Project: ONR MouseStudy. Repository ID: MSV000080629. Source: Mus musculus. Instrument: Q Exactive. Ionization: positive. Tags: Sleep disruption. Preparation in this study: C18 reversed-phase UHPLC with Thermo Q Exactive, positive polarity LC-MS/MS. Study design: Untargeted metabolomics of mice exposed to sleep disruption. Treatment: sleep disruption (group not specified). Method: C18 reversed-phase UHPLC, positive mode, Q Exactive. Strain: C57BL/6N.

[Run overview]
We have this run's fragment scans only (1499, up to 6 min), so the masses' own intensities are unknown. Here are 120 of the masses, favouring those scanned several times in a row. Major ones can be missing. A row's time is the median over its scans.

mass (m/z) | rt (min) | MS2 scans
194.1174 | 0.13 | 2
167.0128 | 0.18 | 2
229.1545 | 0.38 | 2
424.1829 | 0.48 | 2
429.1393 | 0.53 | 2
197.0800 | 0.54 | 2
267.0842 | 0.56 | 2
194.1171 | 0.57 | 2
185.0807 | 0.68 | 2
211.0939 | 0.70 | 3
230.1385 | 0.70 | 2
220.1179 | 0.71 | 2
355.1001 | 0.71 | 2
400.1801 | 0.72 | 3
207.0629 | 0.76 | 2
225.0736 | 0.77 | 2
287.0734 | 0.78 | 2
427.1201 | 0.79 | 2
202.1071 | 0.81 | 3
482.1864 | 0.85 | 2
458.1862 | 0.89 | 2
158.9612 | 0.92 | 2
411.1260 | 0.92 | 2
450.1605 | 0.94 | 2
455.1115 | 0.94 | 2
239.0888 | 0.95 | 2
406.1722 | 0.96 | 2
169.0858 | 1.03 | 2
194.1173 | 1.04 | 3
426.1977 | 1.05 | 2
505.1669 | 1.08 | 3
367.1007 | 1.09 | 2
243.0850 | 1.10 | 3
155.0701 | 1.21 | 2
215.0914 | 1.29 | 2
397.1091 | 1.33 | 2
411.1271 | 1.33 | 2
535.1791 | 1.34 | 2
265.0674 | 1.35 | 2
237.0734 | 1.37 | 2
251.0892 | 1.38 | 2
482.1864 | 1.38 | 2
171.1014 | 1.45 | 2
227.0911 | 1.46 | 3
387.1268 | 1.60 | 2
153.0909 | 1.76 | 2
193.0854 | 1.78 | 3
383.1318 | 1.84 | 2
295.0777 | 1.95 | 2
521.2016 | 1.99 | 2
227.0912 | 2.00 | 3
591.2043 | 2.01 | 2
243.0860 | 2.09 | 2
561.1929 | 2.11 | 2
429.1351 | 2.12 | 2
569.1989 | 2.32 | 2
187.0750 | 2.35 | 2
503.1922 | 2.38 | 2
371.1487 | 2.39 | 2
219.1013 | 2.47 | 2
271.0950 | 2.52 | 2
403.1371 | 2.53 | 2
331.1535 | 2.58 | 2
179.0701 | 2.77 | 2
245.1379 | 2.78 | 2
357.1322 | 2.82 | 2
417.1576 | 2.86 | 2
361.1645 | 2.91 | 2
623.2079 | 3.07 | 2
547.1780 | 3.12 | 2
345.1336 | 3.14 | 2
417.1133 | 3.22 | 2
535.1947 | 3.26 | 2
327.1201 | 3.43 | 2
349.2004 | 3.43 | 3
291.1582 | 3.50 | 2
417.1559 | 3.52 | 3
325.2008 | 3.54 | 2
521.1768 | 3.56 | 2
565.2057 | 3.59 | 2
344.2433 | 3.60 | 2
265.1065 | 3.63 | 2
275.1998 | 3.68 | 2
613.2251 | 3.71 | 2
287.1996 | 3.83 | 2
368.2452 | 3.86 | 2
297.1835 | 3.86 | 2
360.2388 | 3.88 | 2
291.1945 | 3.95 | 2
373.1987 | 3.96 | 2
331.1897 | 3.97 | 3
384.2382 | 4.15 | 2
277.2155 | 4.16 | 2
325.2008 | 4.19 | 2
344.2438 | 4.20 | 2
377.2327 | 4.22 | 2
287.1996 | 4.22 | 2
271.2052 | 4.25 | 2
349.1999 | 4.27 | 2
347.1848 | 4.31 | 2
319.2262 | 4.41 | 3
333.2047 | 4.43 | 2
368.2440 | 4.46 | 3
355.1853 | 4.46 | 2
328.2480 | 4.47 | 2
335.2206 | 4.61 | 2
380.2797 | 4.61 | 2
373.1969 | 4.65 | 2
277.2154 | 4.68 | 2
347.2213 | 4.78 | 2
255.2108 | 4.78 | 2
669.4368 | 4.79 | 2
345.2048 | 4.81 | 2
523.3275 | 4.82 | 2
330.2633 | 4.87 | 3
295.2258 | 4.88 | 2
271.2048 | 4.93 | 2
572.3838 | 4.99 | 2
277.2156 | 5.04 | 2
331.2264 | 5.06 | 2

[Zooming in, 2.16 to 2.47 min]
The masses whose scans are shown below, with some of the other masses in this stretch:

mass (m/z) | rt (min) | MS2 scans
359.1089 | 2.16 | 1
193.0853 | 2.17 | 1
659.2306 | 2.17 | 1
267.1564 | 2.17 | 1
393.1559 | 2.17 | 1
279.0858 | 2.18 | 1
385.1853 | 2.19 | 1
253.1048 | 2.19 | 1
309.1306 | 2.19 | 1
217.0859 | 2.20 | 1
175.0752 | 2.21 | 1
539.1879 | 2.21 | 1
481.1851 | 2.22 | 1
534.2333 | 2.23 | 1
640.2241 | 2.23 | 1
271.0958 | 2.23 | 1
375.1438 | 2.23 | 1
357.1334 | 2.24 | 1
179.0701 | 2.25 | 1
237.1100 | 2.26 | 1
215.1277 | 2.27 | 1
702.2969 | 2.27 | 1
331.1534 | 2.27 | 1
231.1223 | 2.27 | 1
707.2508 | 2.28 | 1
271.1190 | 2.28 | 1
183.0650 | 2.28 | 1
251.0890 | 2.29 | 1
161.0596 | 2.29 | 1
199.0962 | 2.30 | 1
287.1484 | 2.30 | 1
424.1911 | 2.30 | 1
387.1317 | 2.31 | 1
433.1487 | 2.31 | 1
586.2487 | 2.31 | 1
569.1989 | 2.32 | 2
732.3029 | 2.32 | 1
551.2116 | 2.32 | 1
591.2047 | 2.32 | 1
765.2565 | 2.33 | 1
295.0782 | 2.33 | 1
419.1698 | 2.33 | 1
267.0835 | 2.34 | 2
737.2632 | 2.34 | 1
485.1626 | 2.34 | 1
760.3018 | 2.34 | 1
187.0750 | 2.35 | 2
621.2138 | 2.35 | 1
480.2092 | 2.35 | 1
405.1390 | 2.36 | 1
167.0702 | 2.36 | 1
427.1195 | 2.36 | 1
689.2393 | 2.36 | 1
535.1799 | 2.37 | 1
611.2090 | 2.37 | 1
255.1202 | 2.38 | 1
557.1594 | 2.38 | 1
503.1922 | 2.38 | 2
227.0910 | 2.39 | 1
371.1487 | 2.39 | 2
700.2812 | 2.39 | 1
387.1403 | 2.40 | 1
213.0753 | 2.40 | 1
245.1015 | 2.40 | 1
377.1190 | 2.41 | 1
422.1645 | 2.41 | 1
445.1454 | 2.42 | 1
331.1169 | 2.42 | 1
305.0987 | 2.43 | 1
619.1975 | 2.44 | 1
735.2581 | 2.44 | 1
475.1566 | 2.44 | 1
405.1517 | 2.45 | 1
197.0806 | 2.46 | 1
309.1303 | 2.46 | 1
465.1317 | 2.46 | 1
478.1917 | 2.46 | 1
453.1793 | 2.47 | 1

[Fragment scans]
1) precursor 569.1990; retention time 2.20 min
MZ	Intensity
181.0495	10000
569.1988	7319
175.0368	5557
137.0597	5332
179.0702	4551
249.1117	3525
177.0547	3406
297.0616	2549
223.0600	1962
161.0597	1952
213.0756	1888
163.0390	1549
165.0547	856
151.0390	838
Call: Ion formula probably C28H34NaO11+. A better scan would help confirm this.
Fragment ions:
- 151.0390 = C8H7O3+
- 161.0597 = C10H9O2+
- 163.0390 = C9H7O3+
- 165.0547 = C9H9O3+
- 175.0368 = C8H8NaO3+
- 177.0547 = C10H9O3+
- 179.0702 = C10H11O3+
- 181.0495 = C9H9O4+
- 213.0756 = C10H13O5+
- 223.0600 = C11H11O5+
- 249.1117 = C14H17O4+
- 297.0616 = C13H13O8+
- 569.1988 = C28H34NaO11+ (precursor)

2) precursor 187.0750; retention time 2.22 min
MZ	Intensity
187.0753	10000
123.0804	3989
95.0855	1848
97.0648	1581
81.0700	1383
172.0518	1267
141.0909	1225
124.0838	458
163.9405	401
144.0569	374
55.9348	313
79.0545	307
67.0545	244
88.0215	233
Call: Ion formula probably C12H11O2+.

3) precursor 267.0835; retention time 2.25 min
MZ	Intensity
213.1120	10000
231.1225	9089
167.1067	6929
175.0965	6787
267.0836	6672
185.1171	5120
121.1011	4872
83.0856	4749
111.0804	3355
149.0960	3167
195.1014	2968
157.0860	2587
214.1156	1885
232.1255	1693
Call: Ion formula probably C11H16NaO6+. A better scan would help confirm this.
Fragment ions:
- 83.0856 = C6H11+
- 111.0804 = C7H11O+
- 121.1011 = C9H13+
- 149.0960 = C10H13O+
- 157.0860 = C8H13O3+
- 175.0965 = C8H15O4+
- 267.0836 = C11H16NaO6+ (precursor)

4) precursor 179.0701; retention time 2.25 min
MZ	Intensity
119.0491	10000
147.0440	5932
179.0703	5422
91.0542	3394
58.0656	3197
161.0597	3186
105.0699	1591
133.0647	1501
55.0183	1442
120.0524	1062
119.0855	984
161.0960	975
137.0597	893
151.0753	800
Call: Ion formula C10H11O3+; adduct and structure open.
Fragment ions:
- 55.0183 = C3H3O+
- 91.0542 = C7H7+
- 105.0699 = C8H9+
- 119.0491 = C8H7O+
- 133.0647 = C9H9O+
- 147.0440 = C9H7O2+
- 151.0753 = C9H11O2+
- 161.0597 = C10H9O2+
- 179.0703 = C10H11O3+ (precursor)

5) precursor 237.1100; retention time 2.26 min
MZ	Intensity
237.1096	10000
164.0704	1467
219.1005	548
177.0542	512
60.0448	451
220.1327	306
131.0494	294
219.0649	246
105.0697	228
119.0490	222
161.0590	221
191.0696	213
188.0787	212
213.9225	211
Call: Ion formula probably C11H18NaO4+. Another ion of the same compound would help confirm this.

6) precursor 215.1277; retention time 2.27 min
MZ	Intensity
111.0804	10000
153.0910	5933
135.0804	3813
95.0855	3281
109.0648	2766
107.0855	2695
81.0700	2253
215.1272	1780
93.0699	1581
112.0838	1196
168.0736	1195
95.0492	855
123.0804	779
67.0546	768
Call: Ion formula C11H19O4+; adduct and structure open. Possibly formed in the source.
Fragment ions:
- 67.0546 = C5H7+
- 81.0700 = C6H9+
- 93.0699 = C7H9+
- 95.0492 = C6H7O+
- 95.0855 = C7H11+
- 107.0855 = C8H11+
- 109.0648 = C7H9O+
- 111.0804 = C7H11O+
- 123.0804 = C8H11O+
- 135.0804 = C9H11O+
- 153.0910 = C9H13O2+
- 215.1272 = C11H19O4+ (precursor)

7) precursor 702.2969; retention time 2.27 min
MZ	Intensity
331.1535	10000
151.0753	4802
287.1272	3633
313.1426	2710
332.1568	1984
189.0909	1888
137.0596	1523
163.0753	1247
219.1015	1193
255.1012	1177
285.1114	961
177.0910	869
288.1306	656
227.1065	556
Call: Ion C32H48NO16+, likely [M+NH4]+ of C32H44O16; structure open.
Fragment ions:
- 151.0753 = C9H11O2+
- 163.0753 = C10H11O2+
- 177.0910 = C11H13O2+
- 189.0909 = C12H13O2+
- 219.1015 = C13H15O3+
- 227.1065 = C15H15O2+
- 255.1012 = C16H15O3+
- 285.1114 = C17H17O4+
- 287.1272 = C17H19O4+
- 313.1426 = C19H21O4+
- 331.1535 = C19H23O5+

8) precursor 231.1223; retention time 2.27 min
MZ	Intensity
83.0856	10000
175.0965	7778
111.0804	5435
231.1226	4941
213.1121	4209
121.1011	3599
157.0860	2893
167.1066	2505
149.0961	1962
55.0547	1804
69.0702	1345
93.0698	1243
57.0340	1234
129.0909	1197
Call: Level 3: related to the [M+H]+ ion of Suberyl glycine, O=C(O)CCCCCCC(=O)NCC(=O)O, with +CH -N (-0.9952 Da). (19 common, 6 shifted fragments) Formula C11H18O5, [M+H]+. The scaffold is a hypothesis.
Fragment ions:
- 55.0547 = C4H7+
- 69.0702 = C5H9+
- 83.0856 = C6H11+
- 93.0698 = C7H9+
- 111.0804 = C7H11O+
- 129.0909 = C7H13O2+
- 149.0961 = C10H13O+
- 157.0860 = C8H13O3+
- 167.1066 = C10H15O2+
- 175.0965 = C8H15O4+
- 213.1121 = C11H17O4+
- 231.1226 = C11H19O5+ (precursor)

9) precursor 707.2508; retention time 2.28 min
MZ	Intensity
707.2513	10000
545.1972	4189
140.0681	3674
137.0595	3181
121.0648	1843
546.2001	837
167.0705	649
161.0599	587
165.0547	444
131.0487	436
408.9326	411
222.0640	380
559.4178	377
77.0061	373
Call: Comes out with scan 7, and together they fit one molecule, C32H44O16, as [M+NH4]+ there and [M+Na]+ here. [M+Na]+ of C32H44O16; a weak lead is Clemastanin B, COc1cc(CC2COC(c3ccc(OC4OC(CO)C(O)C(O)C4O)c(OC)c3)C2CO)ccc1OC1OC(CO)C(O)C(O)C1O or something close to it.
Fragment ions:
- 131.0487 = C9H7O+
- 161.0599 = C10H9O2+
- 165.0547 = C9H9O3+
- 167.0705 = C9H11O3+
- 545.1972 = C26H34NaO11+
- 707.2513 = C32H44NaO16+ (precursor)

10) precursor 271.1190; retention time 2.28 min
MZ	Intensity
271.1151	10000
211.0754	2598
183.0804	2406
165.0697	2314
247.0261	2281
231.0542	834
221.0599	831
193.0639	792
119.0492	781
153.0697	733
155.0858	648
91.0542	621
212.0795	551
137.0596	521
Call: Small ions: 155.0858 C12H11+, 91.0542 C7H7+. Commonly read as 91.0542 (benzyl or tropylium), though other structures fit. Candidate ion formulas, none certain: C14H15N4O2+ 0.13.

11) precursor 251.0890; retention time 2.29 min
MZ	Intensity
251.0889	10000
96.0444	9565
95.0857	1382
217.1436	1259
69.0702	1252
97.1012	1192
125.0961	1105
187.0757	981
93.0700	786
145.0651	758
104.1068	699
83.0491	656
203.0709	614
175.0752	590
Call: Ion formula probably C11H16NaO5+. Another ion of the same compound would help confirm this.

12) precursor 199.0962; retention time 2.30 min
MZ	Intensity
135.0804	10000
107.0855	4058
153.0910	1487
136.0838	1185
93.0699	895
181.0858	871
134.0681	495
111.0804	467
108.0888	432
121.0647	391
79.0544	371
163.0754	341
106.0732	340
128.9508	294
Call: Ion C10H15O4+, likely [M+H]+ of C10H14O4; structure open.
Fragment ions:
- 93.0699 = C7H9+
- 107.0855 = C8H11+
- 111.0804 = C7H11O+
- 135.0804 = C9H11O+
- 153.0910 = C9H13O2+
- 181.0858 = C10H13O3+

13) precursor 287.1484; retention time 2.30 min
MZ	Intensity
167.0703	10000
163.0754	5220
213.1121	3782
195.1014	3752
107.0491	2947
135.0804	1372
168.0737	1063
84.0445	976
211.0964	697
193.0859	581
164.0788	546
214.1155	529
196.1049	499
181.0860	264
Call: Ion C14H23O6+, likely [M+H]+ of C14H22O6; structure open.
Fragment ions:
- 107.0491 = C7H7O+
- 135.0804 = C9H11O+
- 167.0703 = C9H11O3+
- 193.0859 = C11H13O3+
- 195.1014 = C11H15O3+
- 211.0964 = C11H15O4+
- 213.1121 = C11H17O4+
Ranked candidates for C14H22O6 [M+H]+:
- COc1cc(CCCO)cc(OC)c1OC(CO)CO, p=0.14
- not listed, p=0.86

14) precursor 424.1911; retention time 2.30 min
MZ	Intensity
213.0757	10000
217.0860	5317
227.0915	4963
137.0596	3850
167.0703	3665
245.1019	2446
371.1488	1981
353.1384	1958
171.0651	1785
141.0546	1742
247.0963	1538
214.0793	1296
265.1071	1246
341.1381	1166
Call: Small ions: 141.0546 C7H9O3+.

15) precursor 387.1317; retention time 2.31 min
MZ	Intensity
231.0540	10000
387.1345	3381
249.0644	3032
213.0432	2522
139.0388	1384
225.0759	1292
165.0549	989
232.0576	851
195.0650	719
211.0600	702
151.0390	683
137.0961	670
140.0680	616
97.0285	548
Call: Small ions: 139.0388 C7H7O3+, 137.0961 C9H13O+, 97.0285 C5H5O2+.

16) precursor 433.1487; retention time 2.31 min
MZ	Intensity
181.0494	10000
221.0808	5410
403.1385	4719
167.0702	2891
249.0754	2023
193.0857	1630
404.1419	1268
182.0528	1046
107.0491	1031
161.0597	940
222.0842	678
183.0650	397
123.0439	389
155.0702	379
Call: Ion C22H25O9+, likely [M+H]+ of C22H24O9; structure open.
Fragment ions:
- 107.0491 = C7H7O+
- 161.0597 = C10H9O2+
- 167.0702 = C9H11O3+
- 181.0494 = C9H9O4+
- 193.0857 = C11H13O3+
- 221.0808 = C12H13O4+
- 249.0754 = C13H13O5+
- 403.1385 = C21H23O8+
Ranked candidates for C22H24O9 [M+H]+:
- C=C(C(=O)c1cc(OC)c(O)c(OC)c1)C(CO)C(=O)c1cc(OC)c(O)c(OC)c1, p=0.18
- COc1cc(C2OC(=O)C3C(c4cc(OC)c(O)c(OC)c4)OCC23)cc(OC)c1O (in silico), p=0.09
- not listed, p=0.73

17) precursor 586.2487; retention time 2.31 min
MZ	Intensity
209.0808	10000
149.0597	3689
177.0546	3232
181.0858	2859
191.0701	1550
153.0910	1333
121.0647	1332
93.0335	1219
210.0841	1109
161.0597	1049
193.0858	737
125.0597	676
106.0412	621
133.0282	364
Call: [M+NH4]+ of C27H36O13; a weak lead is Citrusin B, COc1cc(C(O)C(CO)Oc2c(OC)cc(C=CCO)cc2OC)ccc1OC1OC(CO)C(O)C(O)C1O or something close to it.
Fragment ions:
- 93.0335 = C6H5O+
- 125.0597 = C7H9O2+
- 149.0597 = C9H9O2+
- 153.0910 = C9H13O2+
- 161.0597 = C10H9O2+
- 177.0546 = C10H9O3+
- 181.0858 = C10H13O3+
- 191.0701 = C11H11O3+
- 193.0858 = C11H13O3+
- 209.0808 = C11H13O4+
Ranked candidates for C27H36O13 [M+NH4]+:
- Citrusin B, COc1cc(C(O)C(CO)Oc2c(OC)cc(C=CCO)cc2OC)ccc1OC1OC(CO)C(O)C(O)C1O, p=0.30
- Guaiacylglycerol beta-sinapyl ether 7-O-glucoside, COc1cc(C(OC2OC(CO)C(O)C(O)C2O)C(CO)Oc2c(OC)cc(C=CCO)cc2OC)ccc1O, p=0.11
- COc1cc(C(O)C(CO)Oc2c(OC)cc(C=CCOC3OC(CO)C(O)C(O)C3O)cc2OC)ccc1O, p=0.03
- not listed, p=0.56

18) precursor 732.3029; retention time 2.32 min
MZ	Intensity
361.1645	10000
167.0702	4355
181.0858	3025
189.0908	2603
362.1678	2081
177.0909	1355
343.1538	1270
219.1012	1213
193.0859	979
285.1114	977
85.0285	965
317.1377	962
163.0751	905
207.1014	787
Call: Ion C33H50NO17+, likely [M+NH4]+ of C33H46O17; structure open.
Fragment ions:
- 85.0285 = C4H5O2+
- 163.0751 = C10H11O2+
- 167.0702 = C9H11O3+
- 177.0909 = C11H13O2+
- 181.0858 = C10H13O3+
- 189.0908 = C12H13O2+
- 193.0859 = C11H13O3+
- 207.1014 = C12H15O3+
- 219.1012 = C13H15O3+
- 285.1114 = C17H17O4+
- 317.1377 = C18H21O5+
- 343.1538 = C20H23O5+
- 361.1645 = C20H25O6+

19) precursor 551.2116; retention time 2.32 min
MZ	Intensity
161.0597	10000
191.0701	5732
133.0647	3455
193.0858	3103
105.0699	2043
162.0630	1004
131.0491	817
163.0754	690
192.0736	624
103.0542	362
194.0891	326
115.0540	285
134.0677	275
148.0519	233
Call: Elutes with scan 17, and together they fit one molecule, C27H36O13, as [M+NH4]+ there and [M+H-H2O]+ here. The ion is then C27H35O12+.
Fragment ions:
- 103.0542 = C8H7+
- 105.0699 = C8H9+
- 115.0540 = C9H7+
- 131.0491 = C9H7O+
- 133.0647 = C9H9O+
- 161.0597 = C10H9O2+
- 163.0754 = C10H11O2+
- 191.0701 = C11H11O3+
- 193.0858 = C11H13O3+

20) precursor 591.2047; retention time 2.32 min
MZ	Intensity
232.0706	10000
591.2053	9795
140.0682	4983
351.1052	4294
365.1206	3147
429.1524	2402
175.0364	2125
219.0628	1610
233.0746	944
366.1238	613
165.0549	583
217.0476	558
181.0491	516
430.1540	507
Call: Elutes with scan 17, and together they fit one molecule, C27H36O13, as [M+NH4]+ there and [M+Na]+ here. That would make the ion C27H36NaO13+.
Fragment ions:
- 165.0549 = C9H9O3+
- 175.0364 = C8H8NaO3+
- 181.0491 = C9H9O4+
- 217.0476 = C10H10NaO4+
- 219.0628 = C10H12NaO4+
- 232.0706 = C11H13NaO4+•
- 351.1052 = C15H20NaO8+
- 365.1206 = C16H22NaO8+
- 429.1524 = C21H26NaO8+
- 591.2053 = C27H36NaO13+ (precursor)
Ranked candidates for C27H36O13 [M+Na]+:
- Citrusin B, COc1cc(C(O)C(CO)Oc2c(OC)cc(C=CCO)cc2OC)ccc1OC1OC(CO)C(O)C(O)C1O, p=0.25
- Guaiacylglycerol beta-sinapyl ether 7-O-glucoside, COc1cc(C(OC2OC(CO)C(O)C(O)C2O)C(CO)Oc2c(OC)cc(C=CCO)cc2OC)ccc1O, p=0.07
- COc1cc(C(O)C(COC2OC(CO)C(O)C(O)C2O)Oc2c(OC)cc(C=CCO)cc2OC)ccc1O, p=0.06
- not listed, p=0.62

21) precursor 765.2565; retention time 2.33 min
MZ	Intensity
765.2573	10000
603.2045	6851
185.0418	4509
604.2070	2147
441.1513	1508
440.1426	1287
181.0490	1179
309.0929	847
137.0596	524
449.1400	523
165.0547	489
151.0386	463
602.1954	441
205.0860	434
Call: Likely Eleutheroside E, COc1cc(C2OCC3C(c4cc(OC)c(OC5OC(CO)C(O)C(O)C5O)c(OC)c4)OCC23)cc(OC)c1OC1OC(CO)C(O)C(O)C1O or a close isomer (C34H46O18, [M+Na]+).
Fragment ions:
- 151.0386 = C8H7O3+
- 165.0547 = C9H9O3+
- 181.0490 = C9H9O4+
- 185.0418 = C6H10NaO5+
- 205.0860 = C12H13O3+
- 309.0929 = C13H18NaO7+
- 440.1426 = C22H25NaO8+•
- 441.1513 = C22H26NaO8+
- 449.1400 = C20H26NaO10+
- 603.2045 = C28H36NaO13+
- 765.2573 = C34H46NaO18+ (precursor)

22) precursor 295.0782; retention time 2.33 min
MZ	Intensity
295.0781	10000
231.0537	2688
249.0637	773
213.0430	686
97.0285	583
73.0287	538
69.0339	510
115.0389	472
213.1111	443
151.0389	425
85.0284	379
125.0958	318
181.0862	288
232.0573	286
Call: Small ions: 115.0389 C5H7O3+, 97.0285 C5H5O2+, 85.0284 C4H5O2+, 73.0287 C3H5O2+, 69.0339 C4H5O+.

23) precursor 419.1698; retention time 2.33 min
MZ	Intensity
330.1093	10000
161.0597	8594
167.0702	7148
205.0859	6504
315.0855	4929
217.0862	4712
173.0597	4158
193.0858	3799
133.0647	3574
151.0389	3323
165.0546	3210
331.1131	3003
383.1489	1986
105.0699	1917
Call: [M+H]+ of C22H26O8; a weak lead is syringaresinol, COc1cc(C2OCC3C(c4cc(OC)c(O)c(OC)c4)OCC23)cc(OC)c1O or something close to it.
Fragment ions:
- 105.0699 = C8H9+
- 133.0647 = C9H9O+
- 151.0389 = C8H7O3+
- 161.0597 = C10H9O2+
- 165.0546 = C9H9O3+
- 167.0702 = C9H11O3+
- 173.0597 = C11H9O2+
- 193.0858 = C11H13O3+
- 205.0859 = C12H13O3+
- 217.0862 = C13H13O3+
- 315.0855 = C17H15O6+
- 330.1093 = C18H18O6+•
- 383.1489 = C22H23O6+
Ranked candidates for C22H26O8 [M+H]+:
- syringaresinol, COc1cc(C2OCC3C(c4cc(OC)c(O)c(OC)c4)OCC23)cc(OC)c1O, p=0.25
- not listed, p=0.75

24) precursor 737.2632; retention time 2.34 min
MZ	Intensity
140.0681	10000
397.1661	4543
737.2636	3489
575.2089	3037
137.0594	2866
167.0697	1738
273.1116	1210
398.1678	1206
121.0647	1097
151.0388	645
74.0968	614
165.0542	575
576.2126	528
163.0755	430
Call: Ion C33H46NaO17+, likely [M+Na]+ of C33H46O17; structure open. Another ion of the same compound would help confirm this.
Fragment ions:
- 151.0388 = C8H7O3+
- 163.0755 = C10H11O2+
- 165.0542 = C9H9O3+
- 167.0697 = C9H11O3+
- 273.1116 = C16H17O4+
- 575.2089 = C27H36NaO12+
- 737.2636 = C33H46NaO17+ (precursor)

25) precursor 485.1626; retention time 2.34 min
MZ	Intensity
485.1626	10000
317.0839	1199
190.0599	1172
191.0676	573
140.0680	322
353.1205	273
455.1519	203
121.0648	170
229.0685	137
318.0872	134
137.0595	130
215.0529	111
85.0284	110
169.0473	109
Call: Level 3: related to the [M+Na]+ ion of a known compound, COc1cc(OC2OC(COC3OCC(O)(CO)C3O)C(O)C(O)C2O)cc(OC)c1O, with +CH2 -O (-1.9793 Da). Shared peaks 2, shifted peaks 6. Formula C20H30O12, [M+Na]+. Treat the relationship as a lead only.
Fragment ions:
- 190.0599 = C9H11NaO3+•
- 191.0676 = C9H12NaO3+
- 317.0839 = C11H18NaO9+
- 353.1205 = C15H22NaO8+
- 455.1519 = C19H28NaO11+
- 485.1626 = C20H30NaO12+ (precursor)

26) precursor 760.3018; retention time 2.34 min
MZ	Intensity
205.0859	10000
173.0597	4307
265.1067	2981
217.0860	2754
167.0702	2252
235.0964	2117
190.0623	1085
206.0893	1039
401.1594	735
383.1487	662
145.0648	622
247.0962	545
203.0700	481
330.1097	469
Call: Appears at about the same time as scan 21, and the two masses fit one molecule, C34H46O18, as [M+Na]+ there and [M+NH4]+ here. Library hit: Eleutheroside E; C34H46O18; [M+NH4]+; COc1cc(C2OCC3C(c4cc(OC)c(OC5OC(CO)C(O)C(O)C5O)c(OC)c4)OCC23)cc(OC)c1OC1OC(CO)C(O)C(O)C1O. Isomers are not excluded.
Fragment ions:
- 145.0648 = C10H9O+
- 167.0702 = C9H11O3+
- 173.0597 = C11H9O2+
- 190.0623 = C11H10O3+•
- 203.0700 = C12H11O3+
- 205.0859 = C12H13O3+
- 217.0860 = C13H13O3+
- 235.0964 = C13H15O4+
- 247.0962 = C14H15O4+
- 265.1067 = C14H17O5+
- 383.1487 = C22H23O6+
- 401.1594 = C22H25O7+

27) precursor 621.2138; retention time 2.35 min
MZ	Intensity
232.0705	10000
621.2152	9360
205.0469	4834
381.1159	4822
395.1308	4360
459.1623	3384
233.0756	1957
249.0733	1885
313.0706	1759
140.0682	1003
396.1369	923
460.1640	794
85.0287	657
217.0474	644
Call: Ion C28H38NaO14+, likely [M+Na]+ of C28H38O14; structure open.
Fragment ions:
- 85.0287 = C4H5O2+
- 205.0469 = C9H10NaO4+
- 217.0474 = C10H10NaO4+
- 232.0705 = C11H13NaO4+•
- 249.0733 = C11H14NaO5+
- 313.0706 = C17H13O6+
- 395.1308 = C17H24NaO9+
- 459.1623 = C22H28NaO9+
- 621.2152 = C28H38NaO14+ (precursor)
Ranked candidates for C28H38O14 [M+Na]+:
- COc1cc(C=CCO)cc(OC)c1OC(CO)C(O)c1cc(OC)c(OC2OC(CO)C(O)C(O)C2O)c(OC)c1, p=0.44
- COc1cc(C(O)C(COC2OC(CO)C(O)C(O)C2O)Oc2c(OC)cc(CC=CO)cc2OC)cc(OC)c1O, p=0.04
- COc1cc(OC(CO)C(O)c2cc(OC)c(OC3OC(CO)C(O)C(O)C3O)c(OC)c2)c(OC)cc1C=CCO, p=0.04
- not listed, p=0.48

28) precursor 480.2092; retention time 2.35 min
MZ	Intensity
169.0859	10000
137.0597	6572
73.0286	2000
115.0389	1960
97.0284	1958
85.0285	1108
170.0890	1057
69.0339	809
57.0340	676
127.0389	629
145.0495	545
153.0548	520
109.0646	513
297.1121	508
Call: Level 3: related to the [M+NH4]+ ion of Primeverin, COC(=O)c1ccc(OC)cc1OC1OC(COC2OCC(O)C(O)C2O)C(O)C(O)C1O, with +H2 -O (-13.9793 Da). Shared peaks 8, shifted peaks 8. That gives C20H30O12 ([M+NH4]+). Probably a carbonyl reduced to CH2; the site is not known. Treat the relationship as a lead only.
Fragment ions:
- 57.0340 = C3H5O+
- 73.0286 = C3H5O2+
- 85.0285 = C4H5O2+
- 97.0284 = C5H5O2+
- 109.0646 = C7H9O+
- 115.0389 = C5H7O3+
- 127.0389 = C6H7O3+
- 145.0495 = C6H9O4+
- 169.0859 = C9H13O3+

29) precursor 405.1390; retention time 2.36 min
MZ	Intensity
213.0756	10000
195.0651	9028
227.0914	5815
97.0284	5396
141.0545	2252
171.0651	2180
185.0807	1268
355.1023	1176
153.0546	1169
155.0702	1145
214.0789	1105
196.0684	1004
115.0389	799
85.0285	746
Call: Ion C17H25O11+, likely [M+H]+ of C17H24O11; structure open.
Fragment ions:
- 85.0285 = C4H5O2+
- 97.0284 = C5H5O2+
- 115.0389 = C5H7O3+
- 141.0545 = C7H9O3+
- 153.0546 = C8H9O3+
- 155.0702 = C8H11O3+
- 171.0651 = C8H11O4+
- 185.0807 = C9H13O4+
- 195.0651 = C10H11O4+
- 213.0756 = C10H13O5+
- 227.0914 = C11H15O5+
- 355.1023 = C16H19O9+

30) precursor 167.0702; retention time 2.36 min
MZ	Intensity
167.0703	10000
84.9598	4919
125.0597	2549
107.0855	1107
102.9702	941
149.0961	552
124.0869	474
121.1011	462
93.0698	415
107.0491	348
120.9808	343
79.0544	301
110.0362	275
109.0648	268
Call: Ion C9H11O3+, likely [M+H]+ of C9H10O3; structure open.

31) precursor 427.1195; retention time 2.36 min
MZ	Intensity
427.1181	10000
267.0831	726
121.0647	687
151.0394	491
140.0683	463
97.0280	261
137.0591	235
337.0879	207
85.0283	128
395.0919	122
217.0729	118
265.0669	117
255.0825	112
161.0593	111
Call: Elutes with scan 29, and the two masses fit one molecule, C17H24O11, as [M+H]+ there and [M+Na]+ here. Without that clue: Precursor loses C6H10O5 to 265.0669. Small ions: 85.0283 C4H5O2+.

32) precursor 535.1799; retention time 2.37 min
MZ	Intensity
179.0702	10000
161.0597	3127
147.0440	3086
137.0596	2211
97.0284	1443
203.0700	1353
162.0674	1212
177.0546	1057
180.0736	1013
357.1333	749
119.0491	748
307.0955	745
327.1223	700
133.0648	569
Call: Ion formula C26H31O12+; adduct and structure open.
Fragment ions:
- 97.0284 = C5H5O2+
- 119.0491 = C8H7O+
- 133.0648 = C9H9O+
- 147.0440 = C9H7O2+
- 161.0597 = C10H9O2+
- 162.0674 = C10H10O2+•
- 177.0546 = C10H9O3+
- 179.0702 = C10H11O3+
- 203.0700 = C12H11O3+
- 307.0955 = C19H15O4+
- 327.1223 = C19H19O5+
- 357.1333 = C20H21O6+

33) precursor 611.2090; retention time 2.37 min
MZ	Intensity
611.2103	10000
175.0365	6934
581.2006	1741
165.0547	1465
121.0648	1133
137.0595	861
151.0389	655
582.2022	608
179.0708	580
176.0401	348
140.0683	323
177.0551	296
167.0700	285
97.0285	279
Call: Ion C30H36NaO12+, likely [M+Na]+ of C30H36O12; structure open.
Fragment ions:
- 97.0285 = C5H5O2+
- 151.0389 = C8H7O3+
- 165.0547 = C9H9O3+
- 167.0700 = C9H11O3+
- 175.0365 = C8H8NaO3+
- 177.0551 = C10H9O3+
- 179.0708 = C10H11O3+
- 581.2006 = C29H34NaO11+
- 611.2103 = C30H36NaO12+ (precursor)

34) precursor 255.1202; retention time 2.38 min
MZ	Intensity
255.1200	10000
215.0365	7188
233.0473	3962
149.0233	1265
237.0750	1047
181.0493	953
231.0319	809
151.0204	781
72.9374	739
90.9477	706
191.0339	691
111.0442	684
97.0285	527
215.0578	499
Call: Likely inorganic or metal-containing ion. A better scan would help confirm this.

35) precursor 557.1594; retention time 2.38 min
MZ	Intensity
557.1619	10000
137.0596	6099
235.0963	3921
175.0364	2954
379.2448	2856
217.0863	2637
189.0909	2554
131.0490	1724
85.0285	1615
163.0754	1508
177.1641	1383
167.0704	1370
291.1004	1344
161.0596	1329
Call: Ion C26H30NaO12+, likely [M+Na]+ of C26H30O12; structure open. Another ion of the same compound would help confirm this.
Fragment ions:
- 85.0285 = C4H5O2+
- 131.0490 = C9H7O+
- 161.0596 = C10H9O2+
- 163.0754 = C10H11O2+
- 167.0704 = C9H11O3+
- 175.0364 = C8H8NaO3+
- 177.1641 = C13H21+
- 189.0909 = C12H13O2+
- 217.0863 = C13H13O3+
- 235.0963 = C13H15O4+
- 557.1619 = C26H30NaO12+ (precursor)

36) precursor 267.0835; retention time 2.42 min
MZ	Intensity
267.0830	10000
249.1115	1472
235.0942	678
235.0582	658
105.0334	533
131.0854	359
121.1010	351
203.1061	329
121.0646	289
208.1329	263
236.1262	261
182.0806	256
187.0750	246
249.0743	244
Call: Ion formula probably C11H16NaO6+.

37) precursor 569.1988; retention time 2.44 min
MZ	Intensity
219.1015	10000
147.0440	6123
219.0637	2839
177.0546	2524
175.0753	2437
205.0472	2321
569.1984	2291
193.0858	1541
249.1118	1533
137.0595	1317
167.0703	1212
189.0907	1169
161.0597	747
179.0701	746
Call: Candidate ion formulas, none certain: C23H38O14P+ 0.51; C28H34NaO11+ 0.12. The first would be C23H37O14P as [M+H]+. Assuming C23H38O14P+: assigned product ions: 249.1118 C14H17O4+, 219.1015 C13H15O3+, 219.0637 C5H16O7P+, 205.0472 C4H14O7P+, 193.0858 C11H13O3+, 189.0907 C12H13O2+, 179.0701 C10H11O3+, 177.0546 C10H9O3+, 175.0753 C11H11O2+, 167.0703 C9H11O3+, 161.0597 C10H9O2+, 147.0440 C9H7O2+.

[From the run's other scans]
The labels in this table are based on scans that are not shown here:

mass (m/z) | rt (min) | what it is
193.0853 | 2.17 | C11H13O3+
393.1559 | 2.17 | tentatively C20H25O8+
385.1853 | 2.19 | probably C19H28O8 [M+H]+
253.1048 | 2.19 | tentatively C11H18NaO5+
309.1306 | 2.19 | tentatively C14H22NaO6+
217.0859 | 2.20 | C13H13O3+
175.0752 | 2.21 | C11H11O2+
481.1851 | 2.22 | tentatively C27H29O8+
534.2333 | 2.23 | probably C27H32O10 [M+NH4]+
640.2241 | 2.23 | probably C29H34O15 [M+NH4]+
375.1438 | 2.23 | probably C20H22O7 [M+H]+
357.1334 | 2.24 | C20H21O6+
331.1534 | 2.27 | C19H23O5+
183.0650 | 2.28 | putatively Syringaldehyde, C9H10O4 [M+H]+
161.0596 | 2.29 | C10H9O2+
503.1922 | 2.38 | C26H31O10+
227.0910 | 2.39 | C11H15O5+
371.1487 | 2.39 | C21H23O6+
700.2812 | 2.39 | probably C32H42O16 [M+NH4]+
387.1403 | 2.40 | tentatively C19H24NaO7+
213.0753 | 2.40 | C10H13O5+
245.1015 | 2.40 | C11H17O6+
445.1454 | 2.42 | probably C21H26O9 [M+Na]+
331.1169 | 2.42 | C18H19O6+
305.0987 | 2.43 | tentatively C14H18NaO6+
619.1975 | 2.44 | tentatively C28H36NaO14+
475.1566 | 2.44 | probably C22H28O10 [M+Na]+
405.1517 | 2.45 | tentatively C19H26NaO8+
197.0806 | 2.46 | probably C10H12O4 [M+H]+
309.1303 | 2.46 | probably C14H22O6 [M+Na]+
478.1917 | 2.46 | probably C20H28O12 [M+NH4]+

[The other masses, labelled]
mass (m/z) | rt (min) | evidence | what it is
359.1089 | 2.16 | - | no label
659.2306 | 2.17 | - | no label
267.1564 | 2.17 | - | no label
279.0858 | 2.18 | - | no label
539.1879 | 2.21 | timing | probably [M+Na]+ of the molecule that gives 534.2333 (C27H32O10)
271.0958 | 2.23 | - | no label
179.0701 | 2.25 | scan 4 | C10H11O3+
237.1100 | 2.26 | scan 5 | tentatively C11H18NaO4+
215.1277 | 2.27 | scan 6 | C11H19O4+
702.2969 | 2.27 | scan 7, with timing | probably [M+NH4]+ of the molecule that gives 707.2508 (tentatively Clemastanin B or an isomer)
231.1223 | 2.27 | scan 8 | probably C11H18O5 [M+H]+
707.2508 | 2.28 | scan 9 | tentatively Clemastanin B or an isomer, C32H44O16 [M+Na]+
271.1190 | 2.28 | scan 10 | no label
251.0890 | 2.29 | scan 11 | tentatively C11H16NaO5+
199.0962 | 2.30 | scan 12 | probably C10H14O4 [M+H]+
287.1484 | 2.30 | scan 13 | probably C14H22O6 [M+H]+
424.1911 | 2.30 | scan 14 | no label
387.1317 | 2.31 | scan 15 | no label
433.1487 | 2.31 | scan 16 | probably C22H24O9 [M+H]+
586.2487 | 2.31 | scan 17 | tentatively Citrusin B or an isomer, C27H36O13 [M+NH4]+
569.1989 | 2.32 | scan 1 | tentatively C28H34NaO11+
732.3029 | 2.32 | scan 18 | probably C33H46O17 [M+NH4]+
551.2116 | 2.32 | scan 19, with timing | probably [M+H-H2O]+ of the molecule that gives 586.2487 (tentatively Citrusin B or an isomer)
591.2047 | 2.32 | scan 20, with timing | probably [M+Na]+ of the molecule that gives 586.2487 (tentatively Citrusin B or an isomer)
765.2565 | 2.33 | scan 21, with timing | probably [M+Na]+ of the molecule that gives 760.3018 (putatively Eleutheroside E or an isomer)
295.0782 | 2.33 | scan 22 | no label
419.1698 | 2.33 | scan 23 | tentatively syringaresinol or an isomer, C22H26O8 [M+H]+
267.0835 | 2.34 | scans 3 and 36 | tentatively C11H16NaO6+
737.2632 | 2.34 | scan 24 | probably C33H46O17 [M+Na]+
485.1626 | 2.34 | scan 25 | probably C20H30O12 [M+Na]+
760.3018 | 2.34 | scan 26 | putatively Eleutheroside E or an isomer, C34H46O18 [M+NH4]+
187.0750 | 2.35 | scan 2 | tentatively C12H11O2+
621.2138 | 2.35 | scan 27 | probably C28H38O14 [M+Na]+
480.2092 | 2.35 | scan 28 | probably C20H30O12 [M+NH4]+
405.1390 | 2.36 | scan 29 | probably C17H24O11 [M+H]+
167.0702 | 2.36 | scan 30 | probably C9H10O3 [M+H]+
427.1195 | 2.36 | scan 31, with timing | probably [M+Na]+ of the molecule that gives 405.1390 (C17H24O11)
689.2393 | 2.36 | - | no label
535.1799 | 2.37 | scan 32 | C26H31O12+
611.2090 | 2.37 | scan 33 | probably C30H36O12 [M+Na]+
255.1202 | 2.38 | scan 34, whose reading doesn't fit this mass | no label
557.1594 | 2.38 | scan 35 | probably C26H30O12 [M+Na]+
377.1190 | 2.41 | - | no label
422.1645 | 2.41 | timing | probably [M+NH4]+ of the molecule that gives 405.1390 (C17H24O11)
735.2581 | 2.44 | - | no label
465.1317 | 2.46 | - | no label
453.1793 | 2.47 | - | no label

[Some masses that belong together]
- At 2.23 min, 2 masses probably come from one molecule, C27H32O10: 534.2333 [M+NH4]+ and 539.1879 [M+Na]+.
- At 2.28 min, 2 masses probably come from one molecule, tentatively Clemastanin B or an isomer (C32H44O16): 707.2508 [M+Na]+ and 702.2969 [M+NH4]+.
- At 2.31 min, 3 masses probably come from one molecule, tentatively Citrusin B or an isomer (C27H36O13): 586.2487 [M+NH4]+, 591.2047 [M+Na]+ and 551.2116 [M+H-H2O]+.
- At 2.34 min, 2 masses probably come from one molecule, putatively Eleutheroside E or an isomer (C34H46O18): 760.3018 [M+NH4]+ and 765.2565 [M+Na]+.
- At 2.36 min, 3 masses probably come from one molecule, C17H24O11: 405.1390 [M+H]+, 427.1195 [M+Na]+ and 422.1645 [M+NH4]+.